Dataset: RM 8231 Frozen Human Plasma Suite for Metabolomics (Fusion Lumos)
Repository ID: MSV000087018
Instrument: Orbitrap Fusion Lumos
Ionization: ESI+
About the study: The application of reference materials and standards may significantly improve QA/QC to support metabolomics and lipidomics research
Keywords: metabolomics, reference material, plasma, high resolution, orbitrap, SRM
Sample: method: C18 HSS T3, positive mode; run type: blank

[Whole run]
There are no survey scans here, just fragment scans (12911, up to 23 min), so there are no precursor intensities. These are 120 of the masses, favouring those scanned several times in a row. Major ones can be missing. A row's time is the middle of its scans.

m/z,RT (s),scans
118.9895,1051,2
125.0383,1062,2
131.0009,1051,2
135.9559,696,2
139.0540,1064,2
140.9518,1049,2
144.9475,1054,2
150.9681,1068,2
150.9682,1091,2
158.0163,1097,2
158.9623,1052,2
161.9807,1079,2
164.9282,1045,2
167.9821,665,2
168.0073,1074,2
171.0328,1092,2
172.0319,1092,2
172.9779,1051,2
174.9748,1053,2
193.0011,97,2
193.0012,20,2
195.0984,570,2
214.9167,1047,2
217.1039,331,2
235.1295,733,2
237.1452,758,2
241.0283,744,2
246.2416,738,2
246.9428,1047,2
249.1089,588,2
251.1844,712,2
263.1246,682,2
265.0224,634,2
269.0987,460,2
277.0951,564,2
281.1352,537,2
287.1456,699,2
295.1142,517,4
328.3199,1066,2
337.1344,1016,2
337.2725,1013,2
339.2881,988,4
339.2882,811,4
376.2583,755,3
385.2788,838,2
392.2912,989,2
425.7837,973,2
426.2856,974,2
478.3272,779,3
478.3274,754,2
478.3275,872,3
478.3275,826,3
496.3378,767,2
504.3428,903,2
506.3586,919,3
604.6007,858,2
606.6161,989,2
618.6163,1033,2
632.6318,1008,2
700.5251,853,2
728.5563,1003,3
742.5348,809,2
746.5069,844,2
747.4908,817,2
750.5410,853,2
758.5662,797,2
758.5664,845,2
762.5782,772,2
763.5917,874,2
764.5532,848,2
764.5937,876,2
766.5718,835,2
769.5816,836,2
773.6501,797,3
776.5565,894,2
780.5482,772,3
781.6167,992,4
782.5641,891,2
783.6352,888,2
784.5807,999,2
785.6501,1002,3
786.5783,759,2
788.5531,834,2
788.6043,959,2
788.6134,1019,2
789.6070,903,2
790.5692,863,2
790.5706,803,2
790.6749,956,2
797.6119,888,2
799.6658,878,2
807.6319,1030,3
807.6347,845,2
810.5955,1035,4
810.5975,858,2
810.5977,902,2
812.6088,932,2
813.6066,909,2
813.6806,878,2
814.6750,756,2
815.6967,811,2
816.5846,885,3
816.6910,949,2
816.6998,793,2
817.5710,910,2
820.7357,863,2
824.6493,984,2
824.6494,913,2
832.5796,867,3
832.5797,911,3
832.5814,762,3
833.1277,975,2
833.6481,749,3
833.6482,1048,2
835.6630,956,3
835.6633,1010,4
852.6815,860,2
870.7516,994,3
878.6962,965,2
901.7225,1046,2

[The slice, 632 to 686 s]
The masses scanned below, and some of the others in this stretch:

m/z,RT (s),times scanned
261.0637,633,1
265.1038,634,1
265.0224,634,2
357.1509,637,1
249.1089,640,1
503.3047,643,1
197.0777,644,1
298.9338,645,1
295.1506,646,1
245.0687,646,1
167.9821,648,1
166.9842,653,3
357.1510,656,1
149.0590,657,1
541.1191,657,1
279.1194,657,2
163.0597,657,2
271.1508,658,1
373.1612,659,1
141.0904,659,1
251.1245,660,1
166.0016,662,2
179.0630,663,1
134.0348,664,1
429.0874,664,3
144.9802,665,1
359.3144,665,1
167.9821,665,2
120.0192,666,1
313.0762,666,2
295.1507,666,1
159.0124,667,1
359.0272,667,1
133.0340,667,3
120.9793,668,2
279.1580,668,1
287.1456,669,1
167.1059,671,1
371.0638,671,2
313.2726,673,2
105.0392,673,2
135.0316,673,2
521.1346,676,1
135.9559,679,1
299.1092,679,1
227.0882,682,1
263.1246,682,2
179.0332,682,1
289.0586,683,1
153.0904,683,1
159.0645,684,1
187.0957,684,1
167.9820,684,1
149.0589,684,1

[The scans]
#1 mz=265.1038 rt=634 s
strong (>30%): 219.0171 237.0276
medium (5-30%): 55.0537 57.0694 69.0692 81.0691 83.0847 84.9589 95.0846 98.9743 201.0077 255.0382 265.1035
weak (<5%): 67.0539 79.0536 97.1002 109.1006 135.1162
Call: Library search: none. No confident formula. Low-mass fragments fit 95.0846 C7H11+, 83.0847 C6H11+, 81.0691 C6H9+, 69.0692 C5H9+, 57.0694 C4H9+, 55.0537 C4H7+.

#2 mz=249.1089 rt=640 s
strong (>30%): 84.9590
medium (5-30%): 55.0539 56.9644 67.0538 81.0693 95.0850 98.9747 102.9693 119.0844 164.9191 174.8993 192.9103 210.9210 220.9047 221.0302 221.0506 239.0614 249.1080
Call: C12H18NaO4+; most likely C12H18O4 as [M+Na]+. No structure assigned. Much of the strong signal is not assigned to this ion.

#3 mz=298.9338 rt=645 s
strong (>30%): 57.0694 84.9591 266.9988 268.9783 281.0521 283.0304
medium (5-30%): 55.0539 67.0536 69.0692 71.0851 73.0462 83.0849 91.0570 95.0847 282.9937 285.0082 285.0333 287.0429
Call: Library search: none. No confident formula. Low-mass fragments fit 95.0847 C7H11+, 83.0849 C6H11+, 71.0851 C5H11+, 69.0692 C5H9+, 67.0536 C5H7+, 57.0694 C4H9+, 55.0539 C4H7+.

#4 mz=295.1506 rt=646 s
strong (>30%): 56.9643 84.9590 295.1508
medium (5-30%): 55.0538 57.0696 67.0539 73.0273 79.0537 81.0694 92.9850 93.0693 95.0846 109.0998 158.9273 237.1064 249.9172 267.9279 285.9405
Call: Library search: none. No confident formula. Low-mass fragments fit 95.0846 C7H11+, 93.0693 C7H9+, 81.0694 C6H9+, 79.0537 C6H7+, 67.0539 C5H7+, 57.0696 C4H9+, 55.0538 C4H7+.

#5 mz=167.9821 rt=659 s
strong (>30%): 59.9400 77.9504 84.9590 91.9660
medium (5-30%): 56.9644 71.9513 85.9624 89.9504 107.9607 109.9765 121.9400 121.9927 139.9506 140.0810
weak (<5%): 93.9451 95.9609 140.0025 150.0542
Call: Likely inorganic or metal-containing ion.

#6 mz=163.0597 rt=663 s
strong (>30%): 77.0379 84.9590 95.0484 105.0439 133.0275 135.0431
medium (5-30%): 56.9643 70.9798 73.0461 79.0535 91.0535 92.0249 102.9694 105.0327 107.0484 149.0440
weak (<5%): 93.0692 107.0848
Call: Best ion formula, uncertain: C6H11O5+.

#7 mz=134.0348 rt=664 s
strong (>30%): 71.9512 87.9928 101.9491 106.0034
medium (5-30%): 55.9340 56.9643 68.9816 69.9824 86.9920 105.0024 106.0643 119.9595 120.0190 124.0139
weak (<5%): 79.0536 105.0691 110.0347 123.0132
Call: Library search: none. No confident formula. Losses from the precursor: C2H4 to 106.0034, C2H6O to 87.9928.

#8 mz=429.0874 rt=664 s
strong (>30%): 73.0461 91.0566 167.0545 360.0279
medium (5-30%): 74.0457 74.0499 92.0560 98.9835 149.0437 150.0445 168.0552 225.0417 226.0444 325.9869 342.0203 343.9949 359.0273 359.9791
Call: Likely siloxane background ion. This scan alone may not settle the call.

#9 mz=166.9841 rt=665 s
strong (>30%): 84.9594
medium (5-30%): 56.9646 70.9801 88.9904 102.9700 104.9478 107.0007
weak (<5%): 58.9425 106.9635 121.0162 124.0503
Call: Likely inorganic or metal-containing ion.

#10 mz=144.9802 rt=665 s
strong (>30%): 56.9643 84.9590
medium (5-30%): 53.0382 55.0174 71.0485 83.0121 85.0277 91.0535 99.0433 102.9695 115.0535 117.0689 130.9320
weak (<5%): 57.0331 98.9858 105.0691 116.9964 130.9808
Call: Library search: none. No confident formula. Losses from the precursor: C2H2O to 102.9695, C2H4O2 to 84.9590. Low-mass fragments fit 83.0121 C4H3O2+.

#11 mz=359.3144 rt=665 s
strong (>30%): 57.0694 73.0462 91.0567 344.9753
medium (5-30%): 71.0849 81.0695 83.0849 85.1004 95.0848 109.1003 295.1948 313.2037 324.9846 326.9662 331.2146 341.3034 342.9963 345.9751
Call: Composition C21H43O4+; not identified further. Much of the strong signal is not assigned to this ion.

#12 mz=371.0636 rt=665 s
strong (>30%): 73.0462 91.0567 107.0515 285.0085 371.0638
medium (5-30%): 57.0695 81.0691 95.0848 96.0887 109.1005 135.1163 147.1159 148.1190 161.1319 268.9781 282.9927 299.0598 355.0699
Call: Likely siloxane background ion.

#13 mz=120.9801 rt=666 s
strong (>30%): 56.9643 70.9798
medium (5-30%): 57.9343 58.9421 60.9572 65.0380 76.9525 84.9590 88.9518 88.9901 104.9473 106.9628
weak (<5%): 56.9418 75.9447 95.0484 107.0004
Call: Likely inorganic or metal-containing ion.

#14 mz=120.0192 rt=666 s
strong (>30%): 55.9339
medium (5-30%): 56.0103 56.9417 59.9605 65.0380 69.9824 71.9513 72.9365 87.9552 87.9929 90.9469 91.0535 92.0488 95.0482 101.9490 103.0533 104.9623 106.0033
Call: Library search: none. No confident formula. Losses from the precursor: CH4O to 87.9929. Low-mass fragments fit 65.0380 C5H5+.

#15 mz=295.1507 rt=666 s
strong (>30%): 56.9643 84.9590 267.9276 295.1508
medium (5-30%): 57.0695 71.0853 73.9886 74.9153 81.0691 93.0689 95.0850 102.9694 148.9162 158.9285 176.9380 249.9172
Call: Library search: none. No confident formula. Low-mass fragments fit 95.0850 C7H11+, 93.0689 C7H9+, 81.0691 C6H9+, 71.0853 C5H11+, 57.0695 C4H9+.

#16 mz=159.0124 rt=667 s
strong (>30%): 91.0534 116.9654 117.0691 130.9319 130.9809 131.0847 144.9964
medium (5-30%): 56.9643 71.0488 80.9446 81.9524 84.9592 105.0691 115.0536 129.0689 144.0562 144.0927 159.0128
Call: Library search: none. No confident formula. Losses from the precursor: C2H4 to 130.9809, C3H6 to 116.9654. Low-mass fragments fit 71.0488 C4H7O+.

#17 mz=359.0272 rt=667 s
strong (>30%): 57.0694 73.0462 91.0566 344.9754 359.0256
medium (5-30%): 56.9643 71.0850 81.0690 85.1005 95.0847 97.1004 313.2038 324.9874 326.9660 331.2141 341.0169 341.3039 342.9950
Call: Composition C19H7N2O6+; not identified further. May be an in-source fragment. Much of the strong signal is not assigned to this ion.

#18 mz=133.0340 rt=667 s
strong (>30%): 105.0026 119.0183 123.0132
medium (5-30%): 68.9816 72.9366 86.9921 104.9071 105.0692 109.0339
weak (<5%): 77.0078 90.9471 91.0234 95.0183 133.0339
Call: Reads as magnesium adduct ion (MgC3H9O4+).

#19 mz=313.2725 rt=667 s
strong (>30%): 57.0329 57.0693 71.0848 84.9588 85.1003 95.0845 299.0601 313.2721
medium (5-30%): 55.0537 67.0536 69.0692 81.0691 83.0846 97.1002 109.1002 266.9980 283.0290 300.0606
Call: Tentatively the lipid MG 16:0 (C19H38O4, [M+H-H2O]+).
Annotated peaks: m/z 55.0537 C4H7+; m/z 57.0329 C3H5O+; m/z 57.0693 C4H9+; m/z 67.0536 C5H7+; m/z 69.0692 C5H9+; m/z 71.0848 C5H11+; m/z 81.0691 C6H9+; m/z 83.0846 C6H11+; m/z 85.1003 C6H13+; m/z 95.0845 C7H11+; m/z 97.1002 C7H13+; m/z 109.1002 C8H13+; m/z 313.2721 C19H37O3+ (precursor)

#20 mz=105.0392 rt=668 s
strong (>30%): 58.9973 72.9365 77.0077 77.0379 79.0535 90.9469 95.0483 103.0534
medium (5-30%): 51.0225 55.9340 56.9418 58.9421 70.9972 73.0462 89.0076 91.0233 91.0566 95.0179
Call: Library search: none. No confident formula. Losses from the precursor: C2H4 to 77.0077, C2H6O to 58.9973.

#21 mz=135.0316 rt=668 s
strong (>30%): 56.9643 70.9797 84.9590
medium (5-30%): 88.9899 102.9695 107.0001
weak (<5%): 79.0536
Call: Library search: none. No confident formula. Losses from the precursor: C2H4 to 107.0001, C2H6O to 88.9899.

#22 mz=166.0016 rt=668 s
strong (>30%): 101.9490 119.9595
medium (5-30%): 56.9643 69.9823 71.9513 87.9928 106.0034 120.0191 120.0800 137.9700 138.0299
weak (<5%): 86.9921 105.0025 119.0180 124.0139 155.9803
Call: Likely inorganic or metal-containing ion. This scan alone may not settle the call.

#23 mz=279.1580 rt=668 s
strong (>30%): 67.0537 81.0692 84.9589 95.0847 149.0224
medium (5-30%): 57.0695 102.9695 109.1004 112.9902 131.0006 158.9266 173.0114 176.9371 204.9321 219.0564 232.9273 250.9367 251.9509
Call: Composition C16H23O4+; not identified further.

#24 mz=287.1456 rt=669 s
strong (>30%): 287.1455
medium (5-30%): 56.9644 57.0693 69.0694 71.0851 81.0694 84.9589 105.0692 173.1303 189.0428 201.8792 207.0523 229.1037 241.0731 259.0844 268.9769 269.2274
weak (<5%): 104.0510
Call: Best ion formula, uncertain: C12H24NaO6+. This scan alone may not settle the call.

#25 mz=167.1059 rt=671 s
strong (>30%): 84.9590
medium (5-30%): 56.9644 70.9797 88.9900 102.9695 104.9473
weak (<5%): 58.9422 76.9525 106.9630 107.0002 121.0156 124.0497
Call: C10H15O2+; most likely C10H14O2 as [M+H]+. No structure assigned. Much of the strong signal is not assigned to this ion.

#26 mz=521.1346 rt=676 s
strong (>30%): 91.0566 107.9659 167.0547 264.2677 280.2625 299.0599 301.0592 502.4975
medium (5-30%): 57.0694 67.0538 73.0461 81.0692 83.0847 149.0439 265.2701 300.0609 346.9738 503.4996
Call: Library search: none. No confident formula. Low-mass fragments fit 83.0847 C6H11+, 81.0692 C6H9+, 67.0538 C5H7+, 57.0694 C4H9+.

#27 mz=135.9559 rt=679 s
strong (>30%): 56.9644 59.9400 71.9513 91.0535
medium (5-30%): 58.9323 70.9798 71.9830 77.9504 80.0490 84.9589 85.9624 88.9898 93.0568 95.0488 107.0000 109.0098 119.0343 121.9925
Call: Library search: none. No confident formula.

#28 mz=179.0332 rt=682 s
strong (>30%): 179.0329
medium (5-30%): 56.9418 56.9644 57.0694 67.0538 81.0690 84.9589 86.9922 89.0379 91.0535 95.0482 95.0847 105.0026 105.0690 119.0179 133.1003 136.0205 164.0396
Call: Composition C9H7O4+; not identified further.

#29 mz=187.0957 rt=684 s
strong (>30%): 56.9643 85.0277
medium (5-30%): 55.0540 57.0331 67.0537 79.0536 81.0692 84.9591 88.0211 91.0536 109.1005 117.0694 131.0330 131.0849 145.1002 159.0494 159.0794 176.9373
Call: C9H15O4+; most likely C9H14O4 as [M+H]+. No structure assigned.
Annotated peaks: m/z 55.0540 C4H7+ loss of C5H8O4; m/z 57.0331 C3H5O+ loss of C6H10O3; m/z 67.0537 C5H7+ loss of C4H8O4; m/z 79.0536 C6H7+ loss of C3H8O4; m/z 81.0692 C6H9+ loss of C3H6O4; m/z 85.0277 C4H5O2+ loss of C5H10O2; m/z 91.0536 C7H7+; m/z 109.1005 C8H13+ loss of CH2O4; m/z 131.0330 C5H7O4+ loss of C4H8

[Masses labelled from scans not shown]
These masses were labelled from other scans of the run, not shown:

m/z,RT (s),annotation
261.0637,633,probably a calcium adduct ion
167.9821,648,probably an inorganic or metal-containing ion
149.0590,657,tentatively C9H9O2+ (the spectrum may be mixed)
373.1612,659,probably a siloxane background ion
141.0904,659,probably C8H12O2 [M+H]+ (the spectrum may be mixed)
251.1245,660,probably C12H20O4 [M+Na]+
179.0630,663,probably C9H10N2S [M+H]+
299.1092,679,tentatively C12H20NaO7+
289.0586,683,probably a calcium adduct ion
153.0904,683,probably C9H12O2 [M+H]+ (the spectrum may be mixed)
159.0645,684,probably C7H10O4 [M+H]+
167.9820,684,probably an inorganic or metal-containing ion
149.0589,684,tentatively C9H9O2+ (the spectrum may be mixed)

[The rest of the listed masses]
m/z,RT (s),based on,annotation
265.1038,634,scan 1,unknown
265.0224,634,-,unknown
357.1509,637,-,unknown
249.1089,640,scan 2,probably C12H18O4 [M+Na]+ (the spectrum may be mixed)
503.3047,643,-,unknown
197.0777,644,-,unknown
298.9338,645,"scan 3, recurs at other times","unknown (perhaps background, or a peak's tail)"
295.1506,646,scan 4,unknown
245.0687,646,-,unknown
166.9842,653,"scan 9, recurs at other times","probably an inorganic or metal-containing ion (perhaps background, or a peak's tail)"
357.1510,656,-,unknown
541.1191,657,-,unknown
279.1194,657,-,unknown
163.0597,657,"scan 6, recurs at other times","tentatively C6H11O5+ (perhaps background, or a peak's tail)"
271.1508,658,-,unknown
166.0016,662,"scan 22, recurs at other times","probably an inorganic or metal-containing ion (perhaps background, or a peak's tail)"
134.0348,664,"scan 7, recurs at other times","unknown (perhaps background, or a peak's tail)"
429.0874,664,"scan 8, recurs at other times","probably a siloxane background ion (perhaps background, or a peak's tail)"
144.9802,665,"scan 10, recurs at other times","unknown (perhaps background, or a peak's tail)"
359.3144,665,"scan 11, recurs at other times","probably C21H43O4+ (the spectrum may be mixed) (perhaps background, or a peak's tail)"
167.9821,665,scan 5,probably an inorganic or metal-containing ion
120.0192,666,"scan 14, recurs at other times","unknown (perhaps background, or a peak's tail)"
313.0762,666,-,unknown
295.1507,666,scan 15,unknown
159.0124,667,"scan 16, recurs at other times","unknown (perhaps background, or a peak's tail)"
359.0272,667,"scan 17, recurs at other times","probably C19H7N2O6+ (the spectrum may be mixed) (perhaps background, or a peak's tail)"
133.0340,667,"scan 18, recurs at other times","probably a magnesium adduct ion (perhaps background, or a peak's tail)"
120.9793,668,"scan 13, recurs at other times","probably an inorganic or metal-containing ion (perhaps background, or a peak's tail)"
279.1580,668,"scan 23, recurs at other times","probably C16H23O4+ (perhaps background, or a peak's tail)"
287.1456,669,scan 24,tentatively C12H24NaO6+
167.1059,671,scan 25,probably C10H14O2 [M+H]+ (the spectrum may be mixed)
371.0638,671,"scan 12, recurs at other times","probably a siloxane background ion (perhaps background, or a peak's tail)"
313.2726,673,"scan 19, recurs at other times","tentatively MG 16:0, C19H38O4 [M+H-H2O]+ (perhaps background, or a peak's tail)"
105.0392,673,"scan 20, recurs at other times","unknown (perhaps background, or a peak's tail)"
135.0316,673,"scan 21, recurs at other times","unknown (perhaps background, or a peak's tail)"
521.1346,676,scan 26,unknown
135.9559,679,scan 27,unknown
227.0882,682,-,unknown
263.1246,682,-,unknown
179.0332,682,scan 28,probably C9H7O4+
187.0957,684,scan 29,probably C9H14O4 [M+H]+